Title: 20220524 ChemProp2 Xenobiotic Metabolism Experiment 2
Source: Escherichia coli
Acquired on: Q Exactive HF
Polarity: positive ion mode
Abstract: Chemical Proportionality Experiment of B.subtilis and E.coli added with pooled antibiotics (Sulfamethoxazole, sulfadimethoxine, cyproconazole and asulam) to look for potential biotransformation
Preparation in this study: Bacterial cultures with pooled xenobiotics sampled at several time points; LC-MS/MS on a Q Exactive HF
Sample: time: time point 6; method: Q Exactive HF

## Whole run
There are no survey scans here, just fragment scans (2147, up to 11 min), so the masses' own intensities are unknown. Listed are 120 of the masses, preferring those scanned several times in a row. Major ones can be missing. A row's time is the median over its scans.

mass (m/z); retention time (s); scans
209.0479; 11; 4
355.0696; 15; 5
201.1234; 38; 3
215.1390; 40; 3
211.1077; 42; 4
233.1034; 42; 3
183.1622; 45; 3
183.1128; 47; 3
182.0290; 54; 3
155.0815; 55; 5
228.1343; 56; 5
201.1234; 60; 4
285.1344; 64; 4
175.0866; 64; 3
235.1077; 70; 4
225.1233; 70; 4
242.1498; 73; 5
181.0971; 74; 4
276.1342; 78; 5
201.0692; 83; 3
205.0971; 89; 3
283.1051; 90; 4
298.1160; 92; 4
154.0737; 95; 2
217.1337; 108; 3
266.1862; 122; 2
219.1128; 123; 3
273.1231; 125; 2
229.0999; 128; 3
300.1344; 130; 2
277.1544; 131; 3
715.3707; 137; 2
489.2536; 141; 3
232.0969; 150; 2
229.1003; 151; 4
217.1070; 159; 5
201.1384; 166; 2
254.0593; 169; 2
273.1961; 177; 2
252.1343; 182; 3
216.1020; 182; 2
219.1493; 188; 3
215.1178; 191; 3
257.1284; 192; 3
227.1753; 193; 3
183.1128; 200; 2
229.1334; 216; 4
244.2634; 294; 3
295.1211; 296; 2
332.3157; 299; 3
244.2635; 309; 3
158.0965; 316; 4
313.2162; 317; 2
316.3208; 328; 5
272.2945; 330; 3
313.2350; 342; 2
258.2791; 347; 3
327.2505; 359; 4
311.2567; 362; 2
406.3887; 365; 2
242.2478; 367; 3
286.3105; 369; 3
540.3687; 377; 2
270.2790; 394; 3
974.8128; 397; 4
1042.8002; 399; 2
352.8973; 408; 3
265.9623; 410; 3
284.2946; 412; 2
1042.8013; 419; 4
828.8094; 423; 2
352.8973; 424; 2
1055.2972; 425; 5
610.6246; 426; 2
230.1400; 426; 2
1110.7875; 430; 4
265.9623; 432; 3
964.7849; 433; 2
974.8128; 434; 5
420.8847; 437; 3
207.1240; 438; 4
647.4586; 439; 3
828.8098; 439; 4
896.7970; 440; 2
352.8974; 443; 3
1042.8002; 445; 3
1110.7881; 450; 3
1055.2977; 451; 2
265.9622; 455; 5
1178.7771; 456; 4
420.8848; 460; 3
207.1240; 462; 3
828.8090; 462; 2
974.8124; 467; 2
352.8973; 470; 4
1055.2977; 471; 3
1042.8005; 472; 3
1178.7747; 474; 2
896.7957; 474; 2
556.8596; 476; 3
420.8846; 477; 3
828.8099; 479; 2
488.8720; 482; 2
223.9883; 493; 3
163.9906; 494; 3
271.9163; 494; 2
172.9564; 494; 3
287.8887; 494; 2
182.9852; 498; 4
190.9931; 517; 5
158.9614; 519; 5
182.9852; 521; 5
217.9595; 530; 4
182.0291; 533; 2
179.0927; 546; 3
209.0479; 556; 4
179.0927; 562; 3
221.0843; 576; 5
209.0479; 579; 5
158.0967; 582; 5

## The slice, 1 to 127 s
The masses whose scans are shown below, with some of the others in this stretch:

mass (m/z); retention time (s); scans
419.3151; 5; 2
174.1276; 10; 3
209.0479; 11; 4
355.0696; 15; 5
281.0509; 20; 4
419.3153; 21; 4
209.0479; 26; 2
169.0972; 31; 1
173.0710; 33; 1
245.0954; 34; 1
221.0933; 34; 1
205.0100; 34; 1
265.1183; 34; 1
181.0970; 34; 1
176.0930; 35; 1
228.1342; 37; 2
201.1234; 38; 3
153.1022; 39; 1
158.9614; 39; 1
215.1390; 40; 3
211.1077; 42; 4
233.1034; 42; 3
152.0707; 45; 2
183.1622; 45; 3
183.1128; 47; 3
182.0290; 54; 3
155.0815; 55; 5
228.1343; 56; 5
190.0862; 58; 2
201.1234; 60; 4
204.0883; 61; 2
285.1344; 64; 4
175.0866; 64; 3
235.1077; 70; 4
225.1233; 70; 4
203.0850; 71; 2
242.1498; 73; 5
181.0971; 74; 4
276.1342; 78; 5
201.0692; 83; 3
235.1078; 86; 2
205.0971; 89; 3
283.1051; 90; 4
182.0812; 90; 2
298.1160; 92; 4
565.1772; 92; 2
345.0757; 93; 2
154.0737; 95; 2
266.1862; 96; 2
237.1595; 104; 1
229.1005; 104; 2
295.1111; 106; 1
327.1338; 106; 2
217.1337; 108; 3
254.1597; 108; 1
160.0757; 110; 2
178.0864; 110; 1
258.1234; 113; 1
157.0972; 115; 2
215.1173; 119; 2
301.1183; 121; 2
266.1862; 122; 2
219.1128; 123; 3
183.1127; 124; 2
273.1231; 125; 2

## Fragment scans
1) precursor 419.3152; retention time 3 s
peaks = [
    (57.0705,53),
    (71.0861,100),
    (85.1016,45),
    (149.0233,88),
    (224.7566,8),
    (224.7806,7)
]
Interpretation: C26H43O4+; most likely C26H42O4 as [M+H]+. No structure assigned. Estimated probability 0.97. Likely class: Benzene and substituted derivatives.
Assigned peaks:
57.0705: C4H9+
71.0861: C5H11+
85.1016: C6H13+
149.0233: C8H5O3+

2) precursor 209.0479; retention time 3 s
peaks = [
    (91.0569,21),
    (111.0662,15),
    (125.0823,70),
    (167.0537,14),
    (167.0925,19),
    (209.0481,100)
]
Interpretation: Small ions: 111.0662 C4H7N4+.

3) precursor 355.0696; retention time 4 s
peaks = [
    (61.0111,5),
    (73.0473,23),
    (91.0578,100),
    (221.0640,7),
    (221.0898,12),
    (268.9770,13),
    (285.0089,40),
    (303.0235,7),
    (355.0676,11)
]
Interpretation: Likely siloxane background ion. Estimated probability 0.95.

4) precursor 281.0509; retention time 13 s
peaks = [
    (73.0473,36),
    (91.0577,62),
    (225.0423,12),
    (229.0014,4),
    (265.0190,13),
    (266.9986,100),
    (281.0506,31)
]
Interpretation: Likely siloxane background ion. Estimated probability 0.95.

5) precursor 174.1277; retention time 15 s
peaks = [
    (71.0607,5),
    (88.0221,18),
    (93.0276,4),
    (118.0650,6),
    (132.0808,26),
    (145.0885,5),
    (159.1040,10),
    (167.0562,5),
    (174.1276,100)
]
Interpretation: Likely 2,2,4-Trimethyl-1,2-dihydroquinoline, CC1=CC(C)(C)Nc2ccccc21 or a close isomer (C12H15N, [M+H]+). Estimated probability 0.70.
Assigned peaks:
118.0650: C8H8N+
132.0808: C9H10N+
145.0885: C10H11N+•
159.1040: C11H13N+•
174.1276: C12H16N+ (precursor)
Chance of each structure for C12H15N [M+H]+:
2,2,4-Trimethyl-1,2-dihydroquinoline, CC1=CC(C)(C)Nc2ccccc21: 0.41
none of these: 0.59

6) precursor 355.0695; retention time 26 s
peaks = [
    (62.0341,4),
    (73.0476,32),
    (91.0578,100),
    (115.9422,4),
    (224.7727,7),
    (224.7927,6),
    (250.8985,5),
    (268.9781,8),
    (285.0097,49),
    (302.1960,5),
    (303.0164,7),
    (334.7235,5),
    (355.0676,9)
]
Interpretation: Likely siloxane background ion. Estimated probability 0.95.

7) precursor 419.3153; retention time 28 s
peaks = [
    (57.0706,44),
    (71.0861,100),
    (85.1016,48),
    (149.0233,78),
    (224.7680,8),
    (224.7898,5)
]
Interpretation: C26H43O4+; most likely C26H42O4 as [M+H]+. No structure assigned. Estimated probability 0.97. Likely class: Benzene and substituted derivatives.
Assigned peaks:
57.0706: C4H9+
71.0861: C5H11+
85.1016: C6H13+
149.0233: C8H5O3+

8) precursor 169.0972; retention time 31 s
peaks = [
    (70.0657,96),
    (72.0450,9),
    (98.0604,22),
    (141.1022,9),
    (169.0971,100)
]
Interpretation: Tentatively Cyclo(-Ala-Pro), CC1N=C(O)C2CCCN2C1=O or a related isomer (C8H12N2O2, [M+H]+). Estimated probability 0.52.
Assigned peaks:
70.0657: C4H8N+
72.0450: C3H6NO+
98.0604: C5H8NO+
141.1022: C7H13N2O+
169.0971: C8H13N2O2+ (precursor)
Chance of each structure for C8H12N2O2 [M+H]+:
Cyclo(-Ala-Pro), CC1N=C(O)C2CCCN2C1=O: 0.42
none of these: 0.58

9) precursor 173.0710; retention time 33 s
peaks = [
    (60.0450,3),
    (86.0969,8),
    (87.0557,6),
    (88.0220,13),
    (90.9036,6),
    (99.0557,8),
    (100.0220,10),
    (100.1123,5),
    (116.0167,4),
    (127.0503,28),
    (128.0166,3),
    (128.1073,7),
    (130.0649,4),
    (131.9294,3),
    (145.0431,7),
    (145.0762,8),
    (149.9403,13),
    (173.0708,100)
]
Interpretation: Precursor loses CO to 145.0762, HNCO to 130.0649. Small ions: 145.0762 C9H9N2+, 130.0649 C9H8N+, 99.0557 C4H7N2O+.

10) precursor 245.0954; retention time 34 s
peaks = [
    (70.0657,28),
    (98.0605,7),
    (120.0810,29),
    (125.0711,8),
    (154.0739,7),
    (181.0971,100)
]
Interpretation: Tentatively Cyclo(L-Pro-OMet), C[S+]([O-])CCC1NC(=O)C2CCCN2C1=O or a related isomer (C10H16N2O3S, [M+H]+). Estimated probability 0.56. Likely class: Carboxylic acids and derivatives.
Assigned peaks:
70.0657: C4H8N+
98.0605: C5H8NO+
120.0810: C8H10N+
125.0711: C6H9N2O+
181.0971: C9H13N2O2+

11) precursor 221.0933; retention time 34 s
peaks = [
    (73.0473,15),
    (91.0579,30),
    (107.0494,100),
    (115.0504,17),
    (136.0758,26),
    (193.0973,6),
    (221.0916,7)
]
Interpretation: Small ions: 136.0758 C8H10NO+, 115.0504 C4H7N2O2+, 107.0494 C7H7O+. Often a marker: 136.0758 (tyrosine immonium); isomers are possible.

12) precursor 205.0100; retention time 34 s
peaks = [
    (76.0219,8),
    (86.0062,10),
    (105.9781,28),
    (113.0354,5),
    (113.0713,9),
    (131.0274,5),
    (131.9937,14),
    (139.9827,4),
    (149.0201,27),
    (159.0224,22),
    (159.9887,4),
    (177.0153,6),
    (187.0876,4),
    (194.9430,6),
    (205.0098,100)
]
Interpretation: Tentatively 3,4-dithia-7,9-diazabicyclo[4.2.2]decane-8,10-dione, O=C1NC2CSSCC1NC2=O or a related isomer (C6H8N2O2S2, [M+H]+). Estimated probability 0.53.
Assigned peaks:
76.0219: C2H6NS+
86.0062: C3H4NS+
105.9781: C2H4NS2+
113.0354: C4H5N2O2+
113.0713: C5H9N2O+
131.0274: C4H7N2OS+
131.9937: C4H6NS2+
139.9827: C2H6NO2S2+
149.0201: C4H9N2S2+
159.0224: C5H7N2O2S+
159.9887: C5H6NOS2+
177.0153: C5H9N2OS2+
205.0098: C6H9N2O2S2+ (precursor)

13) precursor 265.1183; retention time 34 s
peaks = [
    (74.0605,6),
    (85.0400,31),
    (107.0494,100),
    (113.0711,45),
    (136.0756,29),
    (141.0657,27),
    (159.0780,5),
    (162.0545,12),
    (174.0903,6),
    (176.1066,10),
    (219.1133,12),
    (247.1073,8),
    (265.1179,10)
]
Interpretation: Tentatively CC(O)C1NC(=O)C(Cc2ccc(O)cc2)NC1=O or a related isomer (C13H16N2O4, [M+H]+). Estimated probability 0.60. Likely class: Carboxylic acids and derivatives.
Assigned peaks:
74.0605: C3H8NO+
85.0400: C3H5N2O+
107.0494: C7H7O+
113.0711: C5H9N2O+
136.0756: C8H10NO+
141.0657: C6H9N2O2+
162.0545: C9H8NO2+
176.1066: C11H14NO+
219.1133: C12H15N2O2+
247.1073: C13H15N2O3+
265.1179: C13H17N2O4+ (precursor)

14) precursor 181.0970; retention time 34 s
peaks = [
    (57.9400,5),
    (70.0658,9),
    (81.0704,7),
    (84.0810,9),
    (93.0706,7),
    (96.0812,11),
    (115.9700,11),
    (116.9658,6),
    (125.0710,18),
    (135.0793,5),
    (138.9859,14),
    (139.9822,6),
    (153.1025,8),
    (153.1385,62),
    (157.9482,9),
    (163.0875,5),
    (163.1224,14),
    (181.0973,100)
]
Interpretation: Best ion formula, uncertain: C9H13N2O2+. This spectrum alone may not be enough to confirm it.

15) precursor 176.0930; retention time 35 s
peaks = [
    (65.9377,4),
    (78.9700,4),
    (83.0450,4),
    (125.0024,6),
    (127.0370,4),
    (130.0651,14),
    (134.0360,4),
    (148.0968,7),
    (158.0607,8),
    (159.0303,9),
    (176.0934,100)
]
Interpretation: Small ions: 148.0968 C6H14NO3+, 130.0651 C9H8N+. Often a marker: 130.0651 (indole methylene); isomers are possible.

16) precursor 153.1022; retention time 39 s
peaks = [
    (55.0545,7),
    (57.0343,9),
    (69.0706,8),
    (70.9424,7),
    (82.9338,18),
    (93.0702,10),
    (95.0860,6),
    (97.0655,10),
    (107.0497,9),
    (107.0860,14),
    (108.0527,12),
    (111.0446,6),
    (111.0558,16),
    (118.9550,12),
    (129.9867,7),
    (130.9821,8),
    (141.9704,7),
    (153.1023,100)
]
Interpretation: Best ion formula, uncertain: C8H13N2O+.

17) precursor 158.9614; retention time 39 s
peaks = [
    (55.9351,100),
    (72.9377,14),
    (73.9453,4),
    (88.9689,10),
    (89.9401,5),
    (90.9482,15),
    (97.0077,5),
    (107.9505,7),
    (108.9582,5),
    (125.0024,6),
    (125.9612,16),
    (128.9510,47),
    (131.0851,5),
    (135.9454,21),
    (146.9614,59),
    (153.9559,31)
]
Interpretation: Likely salt cluster ion. Estimated probability 0.80.

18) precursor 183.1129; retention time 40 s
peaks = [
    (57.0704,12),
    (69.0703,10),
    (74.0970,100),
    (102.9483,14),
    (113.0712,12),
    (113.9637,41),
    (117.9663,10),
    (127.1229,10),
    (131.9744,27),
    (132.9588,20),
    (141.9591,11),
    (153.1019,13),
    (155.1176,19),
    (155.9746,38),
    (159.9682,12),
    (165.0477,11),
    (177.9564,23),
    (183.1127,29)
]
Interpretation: C9H15N2O2+; most likely C9H14N2O2 as [M+H]+. No structure assigned.

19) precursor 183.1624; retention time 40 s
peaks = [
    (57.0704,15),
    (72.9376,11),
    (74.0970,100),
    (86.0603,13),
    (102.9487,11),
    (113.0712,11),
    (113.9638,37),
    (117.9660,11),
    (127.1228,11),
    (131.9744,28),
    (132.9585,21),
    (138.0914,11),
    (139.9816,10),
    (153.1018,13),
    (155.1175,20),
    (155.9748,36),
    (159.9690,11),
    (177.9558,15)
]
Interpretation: Small ions: 74.0970 C4H12N+.

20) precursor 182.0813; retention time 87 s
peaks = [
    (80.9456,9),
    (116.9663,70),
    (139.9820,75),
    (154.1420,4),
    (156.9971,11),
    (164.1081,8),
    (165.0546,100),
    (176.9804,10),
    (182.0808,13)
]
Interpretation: Composition C9H12NO3+; not identified further. Much of the strong signal is not assigned to this ion.

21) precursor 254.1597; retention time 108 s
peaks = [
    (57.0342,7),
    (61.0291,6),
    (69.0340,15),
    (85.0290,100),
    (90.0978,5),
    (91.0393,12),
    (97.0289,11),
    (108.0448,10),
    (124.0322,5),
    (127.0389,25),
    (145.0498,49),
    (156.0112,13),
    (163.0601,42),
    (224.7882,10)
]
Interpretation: C10H24NO6+; most likely C10H20O6 as [M+NH4]+. No structure assigned. Estimated probability 0.96.
Assigned peaks:
57.0342: C3H5O+
61.0291: C2H5O2+
69.0340: C4H5O+
85.0290: C4H5O2+
91.0393: C3H7O3+
97.0289: C5H5O2+
127.0389: C6H7O3+
Chance of each structure for C10H20O6 [M+NH4]+:
Butyl-a-glucopyranoside, CCCCOC1OC(CO)C(O)C(O)C1O: 0.29
2-butan-2-yloxy-6-(hydroxymethyl)oxane-3,4,5-triol, CCC(C)OC1OC(CO)C(O)C(O)C1O: 0.09
2-(hydroxymethyl)-6-(2-methylpropoxy)oxane-3,4,5-triol, CC(C)COC1OC(CO)C(O)C(O)C1O: 0.07
n-butyl-beta-d-fructopyranoside, CCCCOC1(CO)OCC(O)C(O)C1O: 0.03
none of these: 0.52

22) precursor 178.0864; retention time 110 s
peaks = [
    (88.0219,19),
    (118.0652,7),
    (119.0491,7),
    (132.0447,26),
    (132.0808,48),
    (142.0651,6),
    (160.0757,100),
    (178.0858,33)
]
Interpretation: C10H12NO2+; most likely C10H11NO2 as [M+H]+. No structure assigned. Estimated probability 0.89.
Assigned peaks:
118.0652: C8H8N+
119.0491: C8H7O+
132.0447: C8H6NO+
132.0808: C9H10N+
142.0651: C10H8N+
160.0757: C10H10NO+
178.0858: C10H12NO2+ (precursor)
Chance of each structure for C10H11NO2 [M+H]+:
3-(2-hydroxyethyl)-1,3-dihydroindol-2-one, O=C1Nc2ccccc2C1CCO: 0.09
3-hydroxy-1,3,4,5-tetrahydro-1-benzazepin-2-one, O=C1Nc2ccccc2CCC1O: 0.08
3a-Hydroxyfuroindoline, OC12CCOC1Nc1ccccc12: 0.04
CC1c2ccccc2NC(=O)C1O (in silico): 0.03
none of these: 0.76

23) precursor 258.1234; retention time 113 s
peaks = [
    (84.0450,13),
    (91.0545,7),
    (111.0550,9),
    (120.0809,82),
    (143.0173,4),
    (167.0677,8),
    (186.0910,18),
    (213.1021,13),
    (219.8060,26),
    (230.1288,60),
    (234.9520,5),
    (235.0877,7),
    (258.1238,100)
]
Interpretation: Composition C14H16N3O2+; not identified further. Estimated probability 1.00.
Assigned peaks:
84.0450: C4H6NO+
91.0545: C7H7+
111.0550: C5H7N2O+
120.0809: C8H10N+
186.0910: C12H12NO+
213.1021: C13H13N2O+
230.1288: C13H16N3O+
258.1238: C14H16N3O2+ (precursor)

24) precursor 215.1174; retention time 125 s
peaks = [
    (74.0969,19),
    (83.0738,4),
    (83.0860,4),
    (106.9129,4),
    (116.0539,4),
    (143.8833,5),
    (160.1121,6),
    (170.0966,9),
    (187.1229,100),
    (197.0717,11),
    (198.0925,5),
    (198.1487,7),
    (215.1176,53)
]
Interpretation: Composition C13H15N2O+; not identified further. Estimated probability 0.99.
Assigned peaks:
83.0860: C6H11+
160.1121: C11H14N+
170.0966: C12H12N+
187.1229: C12H15N2+
198.0925: C13H12NO+
215.1176: C13H15N2O+ (precursor)

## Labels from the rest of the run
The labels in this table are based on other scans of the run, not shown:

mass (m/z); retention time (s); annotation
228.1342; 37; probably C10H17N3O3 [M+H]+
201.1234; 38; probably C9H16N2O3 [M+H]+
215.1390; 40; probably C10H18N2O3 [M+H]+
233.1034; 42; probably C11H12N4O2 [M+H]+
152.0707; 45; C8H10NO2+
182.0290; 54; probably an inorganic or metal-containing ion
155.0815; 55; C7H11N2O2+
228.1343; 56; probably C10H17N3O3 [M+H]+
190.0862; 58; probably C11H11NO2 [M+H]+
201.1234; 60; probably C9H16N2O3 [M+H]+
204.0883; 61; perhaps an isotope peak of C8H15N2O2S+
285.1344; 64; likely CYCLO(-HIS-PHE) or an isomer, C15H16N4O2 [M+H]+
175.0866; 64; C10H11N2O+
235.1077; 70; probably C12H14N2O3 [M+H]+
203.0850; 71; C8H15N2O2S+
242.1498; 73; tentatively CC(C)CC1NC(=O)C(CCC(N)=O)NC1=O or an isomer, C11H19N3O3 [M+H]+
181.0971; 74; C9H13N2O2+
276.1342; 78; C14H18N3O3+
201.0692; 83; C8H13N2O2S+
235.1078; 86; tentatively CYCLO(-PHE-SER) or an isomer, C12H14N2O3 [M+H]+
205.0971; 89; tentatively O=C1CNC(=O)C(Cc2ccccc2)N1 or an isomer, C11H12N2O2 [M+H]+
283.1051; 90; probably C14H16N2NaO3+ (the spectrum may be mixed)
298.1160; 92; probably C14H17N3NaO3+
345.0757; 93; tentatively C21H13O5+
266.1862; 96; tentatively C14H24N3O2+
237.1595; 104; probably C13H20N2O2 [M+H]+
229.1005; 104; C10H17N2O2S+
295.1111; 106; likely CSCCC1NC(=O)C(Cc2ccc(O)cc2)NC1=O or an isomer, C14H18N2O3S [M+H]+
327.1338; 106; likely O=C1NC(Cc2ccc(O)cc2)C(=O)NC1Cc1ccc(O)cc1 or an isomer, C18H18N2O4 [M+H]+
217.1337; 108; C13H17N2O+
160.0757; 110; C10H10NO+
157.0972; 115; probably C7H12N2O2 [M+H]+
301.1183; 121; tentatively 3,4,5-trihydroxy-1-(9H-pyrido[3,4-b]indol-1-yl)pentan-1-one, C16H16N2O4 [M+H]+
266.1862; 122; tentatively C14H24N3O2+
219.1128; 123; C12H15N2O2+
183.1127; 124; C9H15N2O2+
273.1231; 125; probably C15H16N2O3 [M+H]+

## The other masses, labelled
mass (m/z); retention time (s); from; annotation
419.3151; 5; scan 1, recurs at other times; probably C26H42O4 [M+H]+ (perhaps background, or a peak's tail)
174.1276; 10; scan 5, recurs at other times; likely 2,2,4-Trimethyl-1,2-dihydroquinoline or an isomer, C12H15N [M+H]+, usually a lab contaminant (perhaps background, or a peak's tail)
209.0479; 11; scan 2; unassigned
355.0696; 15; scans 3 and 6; probably a siloxane background ion
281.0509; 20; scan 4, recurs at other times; probably a siloxane background ion (perhaps background, or a peak's tail)
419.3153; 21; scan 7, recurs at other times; probably C26H42O4 [M+H]+ (perhaps background, or a peak's tail)
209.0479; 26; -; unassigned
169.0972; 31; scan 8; tentatively Cyclo(-Ala-Pro) or an isomer, C8H12N2O2 [M+H]+
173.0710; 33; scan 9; unassigned
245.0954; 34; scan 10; tentatively Cyclo(L-Pro-OMet) or an isomer, C10H16N2O3S [M+H]+
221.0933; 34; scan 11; unassigned
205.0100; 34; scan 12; tentatively 3,4-dithia-7,9-diazabicyclo[4.2.2]decane-8,10-dione or an isomer, C6H8N2O2S2 [M+H]+
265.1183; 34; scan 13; tentatively CC(O)C1NC(=O)C(Cc2ccc(O)cc2)NC1=O or an isomer, C13H16N2O4 [M+H]+
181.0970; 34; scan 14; tentatively C9H13N2O2+
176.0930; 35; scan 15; unassigned
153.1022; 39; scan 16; tentatively C8H13N2O+
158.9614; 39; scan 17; probably a salt cluster ion
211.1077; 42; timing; probably [M+H-NH3]+ of the molecule that gives 228.1342 (C10H17N3O3)
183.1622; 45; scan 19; unassigned
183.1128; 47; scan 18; probably C9H14N2O2 [M+H]+
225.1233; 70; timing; probably [M+H-NH3]+ of the molecule that gives 242.1498 (tentatively CC(C)CC1NC(=O)C(CCC(N)=O)NC1=O or an isomer)
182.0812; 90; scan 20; probably C9H12NO3+ (the spectrum may be mixed)
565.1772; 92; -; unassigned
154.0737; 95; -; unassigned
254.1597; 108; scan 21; probably C10H20O6 [M+NH4]+
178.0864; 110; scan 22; probably C10H11NO2 [M+H]+
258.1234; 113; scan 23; C14H16N3O2+
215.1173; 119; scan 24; C13H15N2O+

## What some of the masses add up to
- At 37 s, 2 masses probably come from one molecule, C10H17N3O3: 228.1342 [M+H]+ and 211.1077 [M+H-NH3]+.
- At 73 s, 2 masses probably come from one molecule, tentatively CC(C)CC1NC(=O)C(CCC(N)=O)NC1=O or an isomer (C11H19N3O3): 242.1498 [M+H]+ and 225.1233 [M+H-NH3]+.